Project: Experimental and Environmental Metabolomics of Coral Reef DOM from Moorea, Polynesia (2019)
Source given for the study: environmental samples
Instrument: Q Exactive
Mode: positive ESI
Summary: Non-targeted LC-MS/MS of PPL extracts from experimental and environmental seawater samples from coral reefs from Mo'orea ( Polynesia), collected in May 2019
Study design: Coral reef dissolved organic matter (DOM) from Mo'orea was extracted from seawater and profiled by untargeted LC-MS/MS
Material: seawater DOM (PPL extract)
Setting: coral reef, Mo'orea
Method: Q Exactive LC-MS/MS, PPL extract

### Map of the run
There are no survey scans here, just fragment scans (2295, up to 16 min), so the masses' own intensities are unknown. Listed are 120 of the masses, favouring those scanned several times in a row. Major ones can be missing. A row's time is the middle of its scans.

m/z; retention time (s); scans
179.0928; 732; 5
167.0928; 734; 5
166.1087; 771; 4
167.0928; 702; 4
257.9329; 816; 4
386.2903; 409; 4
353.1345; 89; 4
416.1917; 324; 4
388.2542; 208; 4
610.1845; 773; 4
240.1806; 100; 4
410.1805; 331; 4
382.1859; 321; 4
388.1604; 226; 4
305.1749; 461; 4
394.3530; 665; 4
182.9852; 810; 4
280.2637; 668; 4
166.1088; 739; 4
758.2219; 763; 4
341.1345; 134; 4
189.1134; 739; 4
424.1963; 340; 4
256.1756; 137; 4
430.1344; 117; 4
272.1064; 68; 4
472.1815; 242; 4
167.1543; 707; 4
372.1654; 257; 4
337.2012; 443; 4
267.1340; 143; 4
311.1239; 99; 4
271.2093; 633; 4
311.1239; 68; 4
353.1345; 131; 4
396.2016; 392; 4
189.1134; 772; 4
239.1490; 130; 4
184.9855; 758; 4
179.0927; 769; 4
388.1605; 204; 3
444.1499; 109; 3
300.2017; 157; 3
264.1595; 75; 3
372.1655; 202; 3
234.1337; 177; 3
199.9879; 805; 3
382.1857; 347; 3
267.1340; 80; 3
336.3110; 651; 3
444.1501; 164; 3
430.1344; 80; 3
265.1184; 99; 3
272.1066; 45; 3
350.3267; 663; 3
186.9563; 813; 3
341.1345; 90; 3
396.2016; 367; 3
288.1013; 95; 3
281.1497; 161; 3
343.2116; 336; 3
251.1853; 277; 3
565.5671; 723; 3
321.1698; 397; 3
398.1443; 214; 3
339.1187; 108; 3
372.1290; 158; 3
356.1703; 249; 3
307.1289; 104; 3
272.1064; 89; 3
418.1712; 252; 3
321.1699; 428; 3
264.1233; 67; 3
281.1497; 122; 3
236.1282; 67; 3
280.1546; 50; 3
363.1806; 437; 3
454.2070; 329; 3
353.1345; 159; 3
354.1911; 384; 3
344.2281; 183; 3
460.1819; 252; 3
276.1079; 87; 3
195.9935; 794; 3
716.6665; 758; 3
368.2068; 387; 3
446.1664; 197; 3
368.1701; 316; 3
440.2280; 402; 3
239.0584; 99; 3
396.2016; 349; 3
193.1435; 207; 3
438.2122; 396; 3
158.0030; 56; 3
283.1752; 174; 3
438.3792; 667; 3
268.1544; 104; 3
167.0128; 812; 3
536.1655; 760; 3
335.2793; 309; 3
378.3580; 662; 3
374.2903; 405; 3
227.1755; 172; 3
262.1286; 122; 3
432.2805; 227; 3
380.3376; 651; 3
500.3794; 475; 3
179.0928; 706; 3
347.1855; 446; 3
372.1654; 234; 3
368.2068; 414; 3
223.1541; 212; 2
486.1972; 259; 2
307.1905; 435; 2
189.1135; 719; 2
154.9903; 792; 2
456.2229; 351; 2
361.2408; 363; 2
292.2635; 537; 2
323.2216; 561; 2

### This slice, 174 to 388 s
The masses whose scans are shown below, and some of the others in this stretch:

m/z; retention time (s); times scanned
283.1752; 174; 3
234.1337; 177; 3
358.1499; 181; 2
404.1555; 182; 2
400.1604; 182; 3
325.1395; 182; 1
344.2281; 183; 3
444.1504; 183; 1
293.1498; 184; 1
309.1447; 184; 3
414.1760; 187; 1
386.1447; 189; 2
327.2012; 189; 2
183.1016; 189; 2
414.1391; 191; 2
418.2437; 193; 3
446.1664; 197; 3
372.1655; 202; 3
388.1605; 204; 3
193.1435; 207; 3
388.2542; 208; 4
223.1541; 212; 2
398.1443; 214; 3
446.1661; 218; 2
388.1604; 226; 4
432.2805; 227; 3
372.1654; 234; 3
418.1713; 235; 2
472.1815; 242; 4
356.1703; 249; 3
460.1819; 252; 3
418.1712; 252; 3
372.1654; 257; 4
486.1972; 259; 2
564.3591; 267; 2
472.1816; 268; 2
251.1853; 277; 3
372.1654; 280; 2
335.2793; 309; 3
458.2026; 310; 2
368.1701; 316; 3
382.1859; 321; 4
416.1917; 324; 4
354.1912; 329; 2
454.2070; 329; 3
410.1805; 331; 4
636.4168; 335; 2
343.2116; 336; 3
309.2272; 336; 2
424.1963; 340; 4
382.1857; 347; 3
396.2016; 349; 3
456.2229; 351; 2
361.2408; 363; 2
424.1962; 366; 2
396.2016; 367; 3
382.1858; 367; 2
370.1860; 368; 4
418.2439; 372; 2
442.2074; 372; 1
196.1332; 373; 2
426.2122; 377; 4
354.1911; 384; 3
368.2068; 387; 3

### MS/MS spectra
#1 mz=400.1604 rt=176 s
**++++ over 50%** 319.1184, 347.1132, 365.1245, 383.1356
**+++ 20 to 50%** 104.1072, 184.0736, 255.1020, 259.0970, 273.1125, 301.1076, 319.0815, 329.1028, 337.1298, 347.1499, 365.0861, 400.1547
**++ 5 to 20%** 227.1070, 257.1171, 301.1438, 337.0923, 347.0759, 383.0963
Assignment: The ion is C18H26NO9+.
Peak formulas, by exact mass:
- 365.1245 = C18H21O8+ (loss of H2O + NH3)
- 347.1132 = C18H19O7+ (loss of 2 H2O + NH3)
- 337.0923 = C16H17O8+
- 329.1028 = C18H17O6+
- 319.1184 = C17H19O6+
- 319.0815 = C16H15O7+
- 301.1076 = C17H17O5+
- 273.1125 = C16H17O4+
- 259.0970 = C15H15O4+
- 257.1171 = C16H17O3+
- 255.1020 = C16H15O3+
- 227.1070 = C15H15O2+

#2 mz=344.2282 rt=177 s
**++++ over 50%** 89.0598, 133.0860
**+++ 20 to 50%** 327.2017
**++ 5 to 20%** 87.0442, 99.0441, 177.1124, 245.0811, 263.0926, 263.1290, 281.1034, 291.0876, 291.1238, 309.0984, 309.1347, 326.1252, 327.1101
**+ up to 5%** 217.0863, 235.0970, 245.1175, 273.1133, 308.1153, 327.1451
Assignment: heptaethylene glycol, OCCOCCOCCOCCOCCOCCOCCO or a close isomer (C14H30O8, [M+NH4]+).
Structure candidates for C14H30O8 [M+NH4]+, most likely first:
- heptaethylene glycol, OCCOCCOCCOCCOCCOCCOCCO: 15%
- not listed: 85%
Peak formulas, by exact mass:
- 327.2017 = C14H31O8+ (loss of NH3)
- 177.1124 = C8H17O4+
- 133.0860 = C6H13O3+
- 99.0441 = C5H7O2+
- 89.0598 = C4H9O2+
- 87.0442 = C4H7O2+

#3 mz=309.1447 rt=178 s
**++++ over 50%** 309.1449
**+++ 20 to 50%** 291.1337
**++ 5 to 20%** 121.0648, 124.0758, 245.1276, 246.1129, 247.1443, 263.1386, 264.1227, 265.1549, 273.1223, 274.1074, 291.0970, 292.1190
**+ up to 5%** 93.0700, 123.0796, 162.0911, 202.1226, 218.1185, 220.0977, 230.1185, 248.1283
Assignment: The ion is C15H21N2O5+.
Peak formulas, by exact mass:
- 309.1449 = C15H21N2O5+ precursor
- 292.1190 = C15H18NO5+ (loss of NH3)
- 291.1337 = C15H19N2O4+ (loss of H2O)
- 274.1074 = C15H16NO4+ (loss of H2O + NH3)
- 265.1549 = C14H21N2O3+ (loss of CO2)
- 264.1227 = C14H18NO4+ (loss of CH3NO)
- 263.1386 = C14H19N2O3+ (loss of CH2O2)
- 248.1283 = C14H18NO3+ (loss of CH3NO2)
- 247.1443 = C14H19N2O2+ (loss of CH2O3)
- 246.1129 = C14H16NO3+ (loss of CH5NO2)
- 230.1185 = C14H16NO2+ (loss of CH5NO3)
- 220.0977 = C12H14NO3+ (loss of C3H7NO2)
- 218.1185 = C13H16NO2+ (loss of C2H5NO3)
- 202.1226 = C13H16NO+
- 162.0911 = C10H12NO+
- 124.0758 = C7H10NO+
- 123.0796 = C8H11O+
- 121.0648 = C8H9O+
- 93.0700 = C7H9+

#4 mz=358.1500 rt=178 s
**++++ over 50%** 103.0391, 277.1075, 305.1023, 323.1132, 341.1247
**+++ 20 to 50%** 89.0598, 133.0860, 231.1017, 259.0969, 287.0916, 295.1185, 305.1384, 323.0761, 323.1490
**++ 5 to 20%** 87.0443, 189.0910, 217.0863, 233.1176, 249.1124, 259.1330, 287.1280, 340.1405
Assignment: The ion is C16H24NO8+.
Peak formulas, by exact mass:
- 341.1247 = C16H21O8+ (loss of NH3)
- 340.1405 = C16H22NO7+ (loss of H2O)
- 323.1132 = C16H19O7+ (loss of H2O + NH3)
- 305.1023 = C16H17O6+ (loss of 2 H2O + NH3)
- 295.1185 = C15H19O6+ (loss of CH5NO2)
- 287.0916 = C16H15O5+
- 277.1075 = C15H17O5+
- 259.0969 = C15H15O4+
- 249.1124 = C14H17O4+
- 233.1176 = C14H17O3+
- 231.1017 = C14H15O3+
- 217.0863 = C13H13O3+
- 189.0910 = C12H13O2+
- 133.0860 = C6H13O3+
- 103.0391 = C4H7O3+
- 89.0598 = C4H9O2+
- 87.0443 = C4H7O2+

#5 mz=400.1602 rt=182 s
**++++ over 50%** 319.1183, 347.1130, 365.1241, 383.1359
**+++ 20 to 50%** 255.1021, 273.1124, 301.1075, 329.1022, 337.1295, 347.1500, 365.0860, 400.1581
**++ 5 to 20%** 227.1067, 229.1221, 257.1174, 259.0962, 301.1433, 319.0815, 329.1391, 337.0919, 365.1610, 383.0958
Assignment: Likely formula C18H22O9 ([M+NH4]+, ion C18H26NO9+).
Peak formulas, by exact mass:
- 400.1581 = C18H26NO9+ precursor
- 365.1241 = C18H21O8+ (loss of H2O + NH3)
- 347.1130 = C18H19O7+ (loss of 2 H2O + NH3)
- 337.1295 = C17H21O7+ (loss of CH5NO2)
- 337.0919 = C16H17O8+
- 329.1022 = C18H17O6+
- 319.1183 = C17H19O6+
- 319.0815 = C16H15O7+
- 301.1075 = C17H17O5+
- 273.1124 = C16H17O4+
- 259.0962 = C15H15O4+
- 257.1174 = C16H17O3+
- 255.1021 = C16H15O3+
- 229.1221 = C15H17O2+
- 227.1067 = C15H15O2+

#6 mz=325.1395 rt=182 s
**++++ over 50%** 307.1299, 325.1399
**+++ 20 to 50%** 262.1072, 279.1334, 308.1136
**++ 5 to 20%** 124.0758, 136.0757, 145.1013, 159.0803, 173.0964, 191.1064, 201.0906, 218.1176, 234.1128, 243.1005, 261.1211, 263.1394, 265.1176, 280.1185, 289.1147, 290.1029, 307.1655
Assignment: The ion is C15H21N2O6+.
Peak formulas, by exact mass:
- 325.1399 = C15H21N2O6+ precursor
- 308.1136 = C15H18NO6+ (loss of NH3)
- 307.1299 = C15H19N2O5+ (loss of H2O)
- 290.1029 = C15H16NO5+ (loss of H2O + NH3)
- 280.1185 = C14H18NO5+ (loss of CH3NO)
- 279.1334 = C14H19N2O4+ (loss of CH2O2)
- 265.1176 = C13H17N2O4+ (loss of C2H4O2)
- 263.1394 = C14H19N2O3+ (loss of CH2O3)
- 262.1072 = C14H16NO4+ (loss of CH5NO2)
- 234.1128 = C13H16NO3+ (loss of C2H5NO3)
- 218.1176 = C13H16NO2+
- 201.0906 = C13H13O2+
- 191.1064 = C12H15O2+
- 173.0964 = C12H13O+
- 159.0803 = C11H11O+
- 145.1013 = C11H13+
- 136.0757 = C8H10NO+
- 124.0758 = C7H10NO+

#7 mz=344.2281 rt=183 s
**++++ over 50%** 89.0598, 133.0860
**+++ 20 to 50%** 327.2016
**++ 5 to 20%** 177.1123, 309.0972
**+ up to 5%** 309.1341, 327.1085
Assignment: heptaethylene glycol, OCCOCCOCCOCCOCCOCCOCCO or a close isomer (C14H30O8, [M+NH4]+).
Structure candidates for C14H30O8 [M+NH4]+, most likely first:
- heptaethylene glycol, OCCOCCOCCOCCOCCOCCOCCO: 15%
- not listed: 85%
Peak formulas, by exact mass:
- 327.2016 = C14H31O8+ (loss of NH3)
- 177.1123 = C8H17O4+
- 133.0860 = C6H13O3+
- 89.0598 = C4H9O2+

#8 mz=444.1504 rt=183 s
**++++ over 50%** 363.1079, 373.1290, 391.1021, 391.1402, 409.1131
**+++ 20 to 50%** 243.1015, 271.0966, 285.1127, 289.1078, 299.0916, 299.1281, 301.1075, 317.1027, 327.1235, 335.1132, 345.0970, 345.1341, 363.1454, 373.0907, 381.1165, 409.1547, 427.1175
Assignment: Likely formula C19H22O11 ([M+NH4]+, ion C19H26NO11+).
Peak formulas, by exact mass:
- 409.1131 = C19H21O10+ (loss of H2O + NH3)
- 391.1021 = C19H19O9+ (loss of 2 H2O + NH3)
- 373.0907 = C19H17O8+
- 363.1079 = C18H19O8+
- 345.0970 = C18H17O7+
- 335.1132 = C17H19O7+
- 317.1027 = C17H17O6+
- 301.1075 = C17H17O5+
- 299.1281 = C18H19O4+
- 299.0916 = C17H15O5+
- 289.1078 = C16H17O5+
- 285.1127 = C17H17O4+
- 271.0966 = C16H15O4+
- 243.1015 = C15H15O3+

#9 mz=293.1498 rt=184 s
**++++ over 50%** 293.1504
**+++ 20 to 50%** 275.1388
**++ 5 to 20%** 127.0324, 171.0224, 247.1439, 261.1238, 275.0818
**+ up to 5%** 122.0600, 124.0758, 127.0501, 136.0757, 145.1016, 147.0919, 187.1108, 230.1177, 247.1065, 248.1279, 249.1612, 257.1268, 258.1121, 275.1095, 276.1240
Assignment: The ion is C15H21N2O4+.
Structure candidates for C15H20N2O4 [M+H]+, most likely first:
- Epiderstatin, CC1CC(C)C(O)=NC1=CC(=O)CC1CC(=O)N=C(O)C1: 8%
- Bripiodionen, CC(C)C1OC(=C2C(=O)C(CC(N)=O)N=C2O)C=CC1C: 5%
- not listed: 87%
Peak formulas, by exact mass:
- 293.1504 = C15H21N2O4+ precursor
- 276.1240 = C15H18NO4+ (loss of NH3)
- 275.1388 = C15H19N2O3+ (loss of H2O)
- 261.1238 = C14H17N2O3+ (loss of CH4O)
- 258.1121 = C15H16NO3+ (loss of H2O + NH3)
- 248.1279 = C14H18NO3+ (loss of CH3NO)
- 247.1439 = C14H19N2O2+ (loss of CH2O2)
- 230.1177 = C14H16NO2+ (loss of CH5NO2)
- 147.0919 = C9H11N2+
- 145.1016 = C11H13+
- 136.0757 = C8H10NO+
- 127.0501 = C5H7N2O2+
- 124.0758 = C7H10NO+
- 122.0600 = C7H8NO+

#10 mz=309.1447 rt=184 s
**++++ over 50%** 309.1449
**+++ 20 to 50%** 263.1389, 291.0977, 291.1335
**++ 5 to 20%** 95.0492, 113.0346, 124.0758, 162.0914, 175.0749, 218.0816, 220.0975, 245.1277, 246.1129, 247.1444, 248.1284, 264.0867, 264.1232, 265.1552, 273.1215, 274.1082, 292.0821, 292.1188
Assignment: The ion is C15H21N2O5+.
Peak formulas, by exact mass:
- 309.1449 = C15H21N2O5+ precursor
- 292.1188 = C15H18NO5+ (loss of NH3)
- 291.1335 = C15H19N2O4+ (loss of H2O)
- 274.1082 = C15H16NO4+ (loss of H2O + NH3)
- 265.1552 = C14H21N2O3+ (loss of CO2)
- 264.1232 = C14H18NO4+ (loss of CH3NO)
- 264.0867 = C13H14NO5+ (loss of C2H7N)
- 263.1389 = C14H19N2O3+ (loss of CH2O2)
- 248.1284 = C14H18NO3+ (loss of CH3NO2)
- 247.1444 = C14H19N2O2+ (loss of CH2O3)
- 246.1129 = C14H16NO3+ (loss of CH5NO2)
- 245.1277 = C14H17N2O2+ (loss of CH2O2 + H2O)
- 220.0975 = C12H14NO3+ (loss of C3H7NO2)
- 218.0816 = C12H12NO3+ (loss of C3H9NO2)
- 175.0749 = C11H11O2+
- 162.0914 = C10H12NO+
- 124.0758 = C7H10NO+
- 113.0346 = C4H5N2O2+
- 95.0492 = C6H7O+

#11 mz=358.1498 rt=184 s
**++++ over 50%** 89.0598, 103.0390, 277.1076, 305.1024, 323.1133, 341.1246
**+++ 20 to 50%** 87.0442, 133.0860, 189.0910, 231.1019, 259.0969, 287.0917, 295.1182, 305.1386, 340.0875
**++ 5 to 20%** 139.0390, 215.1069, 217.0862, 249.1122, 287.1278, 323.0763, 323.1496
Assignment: The ion is C16H24NO8+.
Peak formulas, by exact mass:
- 341.1246 = C16H21O8+ (loss of NH3)
- 323.1133 = C16H19O7+ (loss of H2O + NH3)
- 305.1024 = C16H17O6+ (loss of 2 H2O + NH3)
- 295.1182 = C15H19O6+ (loss of CH5NO2)
- 287.0917 = C16H15O5+
- 277.1076 = C15H17O5+
- 259.0969 = C15H15O4+
- 249.1122 = C14H17O4+
- 231.1019 = C14H15O3+
- 217.0862 = C13H13O3+
- 215.1069 = C14H15O2+
- 189.0910 = C12H13O2+
- 139.0390 = C7H7O3+
- 133.0860 = C6H13O3+
- 103.0390 = C4H7O3+
- 89.0598 = C4H9O2+
- 87.0442 = C4H7O2+

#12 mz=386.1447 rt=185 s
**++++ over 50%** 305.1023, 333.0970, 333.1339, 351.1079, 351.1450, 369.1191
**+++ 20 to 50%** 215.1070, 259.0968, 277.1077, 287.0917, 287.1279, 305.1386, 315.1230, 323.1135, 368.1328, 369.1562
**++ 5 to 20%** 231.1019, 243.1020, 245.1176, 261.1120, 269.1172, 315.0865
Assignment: Likely formula C17H20O9 ([M+NH4]+, ion C17H24NO9+).
Peak formulas, by exact mass:
- 369.1191 = C17H21O9+ (loss of NH3)
- 351.1079 = C17H19O8+ (loss of H2O + NH3)
- 333.0970 = C17H17O7+ (loss of 2 H2O + NH3)
- 323.1135 = C16H19O7+ (loss of CH5NO2)
- 315.0865 = C17H15O6+
- 305.1023 = C16H17O6+
- 287.0917 = C16H15O5+
- 277.1077 = C15H17O5+
- 261.1120 = C15H17O4+
- 259.0968 = C15H15O4+
- 245.1176 = C15H17O3+
- 243.1020 = C15H15O3+
- 231.1019 = C14H15O3+
- 215.1070 = C14H15O2+

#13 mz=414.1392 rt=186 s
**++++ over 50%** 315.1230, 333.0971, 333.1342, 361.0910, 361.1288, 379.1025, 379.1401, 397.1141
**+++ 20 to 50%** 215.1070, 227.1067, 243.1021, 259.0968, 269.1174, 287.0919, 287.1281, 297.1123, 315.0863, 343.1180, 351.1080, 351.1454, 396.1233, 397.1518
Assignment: The ion is C18H24NO10+.
Peak formulas, by exact mass:
- 397.1141 = C18H21O10+ (loss of NH3)
- 379.1025 = C18H19O9+ (loss of H2O + NH3)
- 361.0910 = C18H17O8+ (loss of 2 H2O + NH3)
- 351.1080 = C17H19O8+ (loss of CH5NO2)
- 333.0971 = C17H17O7+
- 315.0863 = C17H15O6+
- 287.1281 = C17H19O4+
- 287.0919 = C16H15O5+
- 269.1174 = C17H17O3+
- 259.0968 = C15H15O4+
- 243.1021 = C15H15O3+
- 227.1067 = C15H15O2+
- 215.1070 = C14H15O2+

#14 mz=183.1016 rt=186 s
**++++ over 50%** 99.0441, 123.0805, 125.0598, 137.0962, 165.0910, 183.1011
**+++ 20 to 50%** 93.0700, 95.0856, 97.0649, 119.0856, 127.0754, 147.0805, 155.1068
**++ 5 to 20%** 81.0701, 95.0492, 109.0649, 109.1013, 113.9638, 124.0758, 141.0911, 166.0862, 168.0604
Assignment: The ion is C10H15O3+.
Peak formulas, by exact mass:
- 183.1011 = C10H15O3+ precursor
- 165.0910 = C10H13O2+ (loss of H2O)
- 155.1068 = C9H15O2+ (loss of CO)
- 147.0805 = C10H11O+ (loss of 2 H2O)
- 141.0911 = C8H13O2+ (loss of C2H2O)
- 137.0962 = C9H13O+ (loss of CH2O2)
- 127.0754 = C7H11O2+ (loss of C3H4O)
- 125.0598 = C7H9O2+ (loss of C3H6O)
- 123.0805 = C8H11O+ (loss of C2H4O2)
- 119.0856 = C9H11+ (loss of CH2O2 + H2O)
- 109.1013 = C8H13+ (loss of C2H2O3)
- 109.0649 = C7H9O+ (loss of C3H6O2)
- 99.0441 = C5H7O2+ (loss of C5H8O)
- 97.0649 = C6H9O+ (loss of C4H6O2)
- 95.0856 = C7H11+ (loss of C3H4O3)
- 95.0492 = C6H7O+ (loss of C4H8O2)
- 93.0700 = C7H9+ (loss of C3H6O3)
- 81.0701 = C6H9+

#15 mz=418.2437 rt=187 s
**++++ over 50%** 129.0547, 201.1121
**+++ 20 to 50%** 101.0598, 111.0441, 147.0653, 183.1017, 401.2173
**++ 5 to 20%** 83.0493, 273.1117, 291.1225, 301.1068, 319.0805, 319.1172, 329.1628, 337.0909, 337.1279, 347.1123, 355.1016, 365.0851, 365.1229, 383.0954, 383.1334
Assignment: The ion is C20H36NO8+.
Peak formulas, by exact mass:
- 401.2173 = C20H33O8+ (loss of NH3)
- 201.1121 = C10H17O4+
- 183.1017 = C10H15O3+
- 147.0653 = C6H11O4+
- 129.0547 = C6H9O3+
- 111.0441 = C6H7O2+
- 101.0598 = C5H9O2+
- 83.0493 = C5H7O+

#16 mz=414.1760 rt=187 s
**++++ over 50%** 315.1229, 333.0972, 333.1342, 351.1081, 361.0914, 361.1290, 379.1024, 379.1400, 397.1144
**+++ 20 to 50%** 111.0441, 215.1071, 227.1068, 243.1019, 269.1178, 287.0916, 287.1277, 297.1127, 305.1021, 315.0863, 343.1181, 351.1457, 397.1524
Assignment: Likely formula C19H24O9 ([M+NH4]+, ion C19H28NO9+).
Peak formulas, by exact mass:
- 379.1400 = C19H23O8+ (loss of H2O + NH3)
- 361.1290 = C19H21O7+ (loss of 2 H2O + NH3)
- 351.1081 = C17H19O8+
- 343.1181 = C19H19O6+
- 333.1342 = C18H21O6+
- 333.0972 = C17H17O7+
- 315.1229 = C18H19O5+
- 315.0863 = C17H15O6+
- 305.1021 = C16H17O6+
- 297.1127 = C18H17O4+
- 287.1277 = C17H19O4+
- 287.0916 = C16H15O5+
- 269.1178 = C17H17O3+
- 227.1068 = C15H15O2+
- 215.1071 = C14H15O2+
- 111.0441 = C6H7O2+

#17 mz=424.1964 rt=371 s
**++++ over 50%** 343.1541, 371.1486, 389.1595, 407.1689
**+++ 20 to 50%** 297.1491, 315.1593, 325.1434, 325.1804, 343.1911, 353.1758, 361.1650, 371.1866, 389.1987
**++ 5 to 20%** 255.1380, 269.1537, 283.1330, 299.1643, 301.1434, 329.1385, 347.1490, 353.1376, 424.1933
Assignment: Likely formula C21H26O8 ([M+NH4]+, ion C21H30NO8+).
Peak formulas, by exact mass:
- 424.1933 = C21H30NO8+ precursor
- 407.1689 = C21H27O8+ (loss of NH3)
- 389.1595 = C21H25O7+ (loss of H2O + NH3)
- 371.1486 = C21H23O6+ (loss of 2 H2O + NH3)
- 361.1650 = C20H25O6+ (loss of CH5NO2)
- 353.1376 = C21H21O5+
- 347.1490 = C19H23O6+ (loss of C2H7NO2)
- 343.1541 = C20H23O5+
- 329.1385 = C19H21O5+
- 325.1434 = C20H21O4+
- 315.1593 = C19H23O4+
- 301.1434 = C18H21O4+
- 299.1643 = C19H23O3+
- 297.1491 = C19H21O3+
- 283.1330 = C18H19O3+
- 269.1537 = C18H21O2+
- 255.1380 = C17H19O2+

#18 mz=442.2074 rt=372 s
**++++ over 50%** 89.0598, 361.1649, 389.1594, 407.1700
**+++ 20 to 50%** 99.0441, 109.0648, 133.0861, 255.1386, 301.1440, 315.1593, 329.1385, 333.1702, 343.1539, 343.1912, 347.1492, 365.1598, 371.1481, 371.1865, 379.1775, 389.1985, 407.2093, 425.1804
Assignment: Likely formula C21H28O9 ([M+NH4]+, ion C21H32NO9+).
Peak formulas, by exact mass:
- 425.1804 = C21H29O9+ (loss of NH3)
- 407.1700 = C21H27O8+ (loss of H2O + NH3)
- 389.1594 = C21H25O7+ (loss of 2 H2O + NH3)
- 371.1481 = C21H23O6+
- 365.1598 = C19H25O7+ (loss of C2H7NO2)
- 361.1649 = C20H25O6+
- 347.1492 = C19H23O6+
- 343.1539 = C20H23O5+
- 333.1702 = C19H25O5+
- 329.1385 = C19H21O5+
- 315.1593 = C19H23O4+
- 301.1440 = C18H21O4+
- 133.0861 = C6H13O3+
- 109.0648 = C7H9O+
- 99.0441 = C5H7O2+
- 89.0598 = C4H9O2+

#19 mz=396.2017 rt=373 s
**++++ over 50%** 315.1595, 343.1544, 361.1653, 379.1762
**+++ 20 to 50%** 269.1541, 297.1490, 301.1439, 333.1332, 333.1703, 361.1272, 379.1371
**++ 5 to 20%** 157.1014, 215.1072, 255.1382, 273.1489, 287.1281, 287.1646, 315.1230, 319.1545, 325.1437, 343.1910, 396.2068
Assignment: Likely formula C20H26O7 ([M+NH4]+, ion C20H30NO7+).
Peak formulas, by exact mass:
- 379.1762 = C20H27O7+ (loss of NH3)
- 361.1653 = C20H25O6+ (loss of H2O + NH3)
- 343.1544 = C20H23O5+ (loss of 2 H2O + NH3)
- 333.1703 = C19H25O5+ (loss of CH5NO2)
- 333.1332 = C18H21O6+
- 325.1437 = C20H21O4+
- 319.1545 = C18H23O5+ (loss of C2H7NO2)
- 315.1595 = C19H23O4+
- 315.1230 = C18H19O5+
- 301.1439 = C18H21O4+
- 297.1490 = C19H21O3+
- 287.1646 = C18H23O3+
- 287.1281 = C17H19O4+
- 273.1489 = C17H21O3+
- 269.1541 = C18H21O2+
- 255.1382 = C17H19O2+
- 215.1072 = C14H15O2+
- 157.1014 = C12H13+

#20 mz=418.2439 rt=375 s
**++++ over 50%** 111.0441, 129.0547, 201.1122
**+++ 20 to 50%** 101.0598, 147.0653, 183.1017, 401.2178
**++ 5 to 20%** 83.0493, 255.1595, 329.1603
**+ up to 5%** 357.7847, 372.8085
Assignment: The ion is C20H36NO8+.
Peak formulas, by exact mass:
- 401.2178 = C20H33O8+ (loss of NH3)
- 329.1603 = C16H25O7+ (loss of C4H11NO)
- 255.1595 = C14H23O4+
- 201.1122 = C10H17O4+
- 183.1017 = C10H15O3+
- 147.0653 = C6H11O4+
- 129.0547 = C6H9O3+
- 111.0441 = C6H7O2+
- 101.0598 = C5H9O2+
- 83.0493 = C5H7O+

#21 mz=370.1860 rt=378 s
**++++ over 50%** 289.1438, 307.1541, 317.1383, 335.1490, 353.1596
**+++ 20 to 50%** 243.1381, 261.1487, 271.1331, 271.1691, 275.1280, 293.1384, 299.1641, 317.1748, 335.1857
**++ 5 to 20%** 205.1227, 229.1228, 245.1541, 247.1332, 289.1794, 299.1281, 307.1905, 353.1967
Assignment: Likely formula C18H24O7 ([M+NH4]+, ion C18H28NO7+).
Peak formulas, by exact mass:
- 353.1596 = C18H25O7+ (loss of NH3)
- 335.1490 = C18H23O6+ (loss of H2O + NH3)
- 317.1383 = C18H21O5+ (loss of 2 H2O + NH3)
- 307.1541 = C17H23O5+ (loss of CH5NO2)
- 299.1281 = C18H19O4+
- 293.1384 = C16H21O5+ (loss of C2H7NO2)
- 289.1438 = C17H21O4+
- 275.1280 = C16H19O4+
- 271.1331 = C17H19O3+
- 261.1487 = C16H21O3+
- 247.1332 = C15H19O3+
- 245.1541 = C16H21O2+
- 243.1381 = C16H19O2+
- 229.1228 = C15H17O2+
- 205.1227 = C13H17O2+

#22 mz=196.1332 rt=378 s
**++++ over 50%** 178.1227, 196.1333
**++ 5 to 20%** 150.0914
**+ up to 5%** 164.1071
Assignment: The ion is C11H18NO2+.
Peak formulas, by exact mass:
- 196.1333 = C11H18NO2+ precursor
- 178.1227 = C11H16NO+ (loss of H2O)
- 164.1071 = C10H14NO+ (loss of CH4O)
- 150.0914 = C9H12NO+ (loss of C2H6O)

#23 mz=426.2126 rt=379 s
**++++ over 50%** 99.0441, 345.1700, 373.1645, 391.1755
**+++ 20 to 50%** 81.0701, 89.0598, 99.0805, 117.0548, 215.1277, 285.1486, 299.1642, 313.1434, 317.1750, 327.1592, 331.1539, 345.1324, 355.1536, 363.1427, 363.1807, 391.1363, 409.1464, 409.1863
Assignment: Likely formula C21H28O8 ([M+NH4]+, ion C21H32NO8+).
Peak formulas, by exact mass:
- 409.1863 = C21H29O8+ (loss of NH3)
- 391.1755 = C21H27O7+ (loss of H2O + NH3)
- 373.1645 = C21H25O6+ (loss of 2 H2O + NH3)
- 363.1807 = C20H27O6+ (loss of CH5NO2)
- 363.1427 = C19H23O7+
- 355.1536 = C21H23O5+
- 345.1700 = C20H25O5+
- 345.1324 = C19H21O6+
- 331.1539 = C19H23O5+
- 327.1592 = C20H23O4+
- 317.1750 = C19H25O4+
- 313.1434 = C19H21O4+
- 299.1642 = C19H23O3+
- 285.1486 = C18H21O3+
- 215.1277 = C11H19O4+
- 117.0548 = C5H9O3+
- 99.0805 = C6H11O+
- 99.0441 = C5H7O2+
- 89.0598 = C4H9O2+
- 81.0701 = C6H9+

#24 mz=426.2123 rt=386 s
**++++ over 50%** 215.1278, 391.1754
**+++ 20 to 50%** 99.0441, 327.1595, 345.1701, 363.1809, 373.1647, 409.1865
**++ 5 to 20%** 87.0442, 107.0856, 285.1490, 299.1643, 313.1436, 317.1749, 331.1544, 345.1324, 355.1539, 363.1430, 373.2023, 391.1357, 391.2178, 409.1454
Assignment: Likely formula C21H28O8 ([M+NH4]+, ion C21H32NO8+).
Peak formulas, by exact mass:
- 409.1865 = C21H29O8+ (loss of NH3)
- 391.1754 = C21H27O7+ (loss of H2O + NH3)
- 373.1647 = C21H25O6+ (loss of 2 H2O + NH3)
- 363.1809 = C20H27O6+ (loss of CH5NO2)
- 363.1430 = C19H23O7+
- 355.1539 = C21H23O5+
- 345.1701 = C20H25O5+
- 345.1324 = C19H21O6+
- 331.1544 = C19H23O5+
- 327.1595 = C20H23O4+
- 317.1749 = C19H25O4+
- 313.1436 = C19H21O4+
- 299.1643 = C19H23O3+
- 285.1490 = C18H21O3+
- 215.1278 = C11H19O4+
- 107.0856 = C8H11+
- 99.0441 = C5H7O2+
- 87.0442 = C4H7O2+

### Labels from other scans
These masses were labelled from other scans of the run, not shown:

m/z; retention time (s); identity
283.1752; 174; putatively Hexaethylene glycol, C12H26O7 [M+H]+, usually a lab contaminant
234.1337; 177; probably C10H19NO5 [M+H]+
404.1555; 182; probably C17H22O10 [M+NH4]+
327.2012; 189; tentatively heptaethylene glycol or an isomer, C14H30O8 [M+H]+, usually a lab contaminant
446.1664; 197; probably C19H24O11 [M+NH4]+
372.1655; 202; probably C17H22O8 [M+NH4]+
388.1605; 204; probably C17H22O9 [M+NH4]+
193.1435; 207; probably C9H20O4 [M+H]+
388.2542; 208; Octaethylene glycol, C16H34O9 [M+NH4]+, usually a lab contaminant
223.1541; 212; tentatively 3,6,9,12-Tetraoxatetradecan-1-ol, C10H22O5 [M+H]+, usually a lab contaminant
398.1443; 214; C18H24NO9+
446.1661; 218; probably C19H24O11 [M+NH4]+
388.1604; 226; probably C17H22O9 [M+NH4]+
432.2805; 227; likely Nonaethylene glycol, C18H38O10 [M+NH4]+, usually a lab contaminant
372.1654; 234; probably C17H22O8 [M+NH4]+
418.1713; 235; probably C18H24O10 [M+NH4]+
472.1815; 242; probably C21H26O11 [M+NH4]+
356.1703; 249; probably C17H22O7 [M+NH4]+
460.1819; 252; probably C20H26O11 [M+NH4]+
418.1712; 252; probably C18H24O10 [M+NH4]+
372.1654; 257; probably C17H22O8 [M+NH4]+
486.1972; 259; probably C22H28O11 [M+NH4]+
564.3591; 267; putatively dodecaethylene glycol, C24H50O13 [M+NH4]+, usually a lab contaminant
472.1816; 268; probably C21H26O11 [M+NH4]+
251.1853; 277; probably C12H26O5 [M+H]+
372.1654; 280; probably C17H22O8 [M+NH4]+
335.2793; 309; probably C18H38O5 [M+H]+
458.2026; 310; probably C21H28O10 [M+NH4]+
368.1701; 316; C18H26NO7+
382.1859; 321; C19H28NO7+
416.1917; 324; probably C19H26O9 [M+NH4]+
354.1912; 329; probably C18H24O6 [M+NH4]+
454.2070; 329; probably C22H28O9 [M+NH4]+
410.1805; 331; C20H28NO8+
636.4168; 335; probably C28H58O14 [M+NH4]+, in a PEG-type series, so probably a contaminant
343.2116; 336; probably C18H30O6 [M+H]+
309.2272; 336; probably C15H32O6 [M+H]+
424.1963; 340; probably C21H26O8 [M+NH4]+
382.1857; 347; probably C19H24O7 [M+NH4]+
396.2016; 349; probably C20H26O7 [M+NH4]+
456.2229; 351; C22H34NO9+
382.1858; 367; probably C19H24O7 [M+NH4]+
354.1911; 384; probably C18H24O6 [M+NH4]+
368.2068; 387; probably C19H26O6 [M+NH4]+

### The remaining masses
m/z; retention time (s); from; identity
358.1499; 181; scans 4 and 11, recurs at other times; C16H24NO8+ (perhaps background, or a peak's tail)
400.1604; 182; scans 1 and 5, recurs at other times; probably C18H22O9 [M+NH4]+ (perhaps background, or a peak's tail)
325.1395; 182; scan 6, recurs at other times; C15H21N2O6+ (perhaps background, or a peak's tail)
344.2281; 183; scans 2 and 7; heptaethylene glycol or an isomer, C14H30O8 [M+NH4]+, usually a lab contaminant
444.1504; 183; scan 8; probably C19H22O11 [M+NH4]+
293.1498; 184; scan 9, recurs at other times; C15H21N2O4+ (perhaps background, or a peak's tail)
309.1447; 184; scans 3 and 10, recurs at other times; C15H21N2O5+ (perhaps background, or a peak's tail)
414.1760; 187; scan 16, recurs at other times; probably C19H24O9 [M+NH4]+ (perhaps background, or a peak's tail)
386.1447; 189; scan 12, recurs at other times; probably C17H20O9 [M+NH4]+ (perhaps background, or a peak's tail)
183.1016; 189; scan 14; C10H15O3+
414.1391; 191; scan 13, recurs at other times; C18H24NO10+ (perhaps background, or a peak's tail)
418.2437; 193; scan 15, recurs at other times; C20H36NO8+ (perhaps background, or a peak's tail)
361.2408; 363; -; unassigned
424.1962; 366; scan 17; probably C21H26O8 [M+NH4]+
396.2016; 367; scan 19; probably C20H26O7 [M+NH4]+
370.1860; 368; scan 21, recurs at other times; probably C18H24O7 [M+NH4]+ (perhaps background, or a peak's tail)
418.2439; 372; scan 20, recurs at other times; C20H36NO8+ (perhaps background, or a peak's tail)
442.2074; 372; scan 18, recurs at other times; probably C21H28O9 [M+NH4]+ (perhaps background, or a peak's tail)
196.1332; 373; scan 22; C11H18NO2+
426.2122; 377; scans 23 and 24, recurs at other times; probably C21H28O8 [M+NH4]+ (perhaps background, or a peak's tail)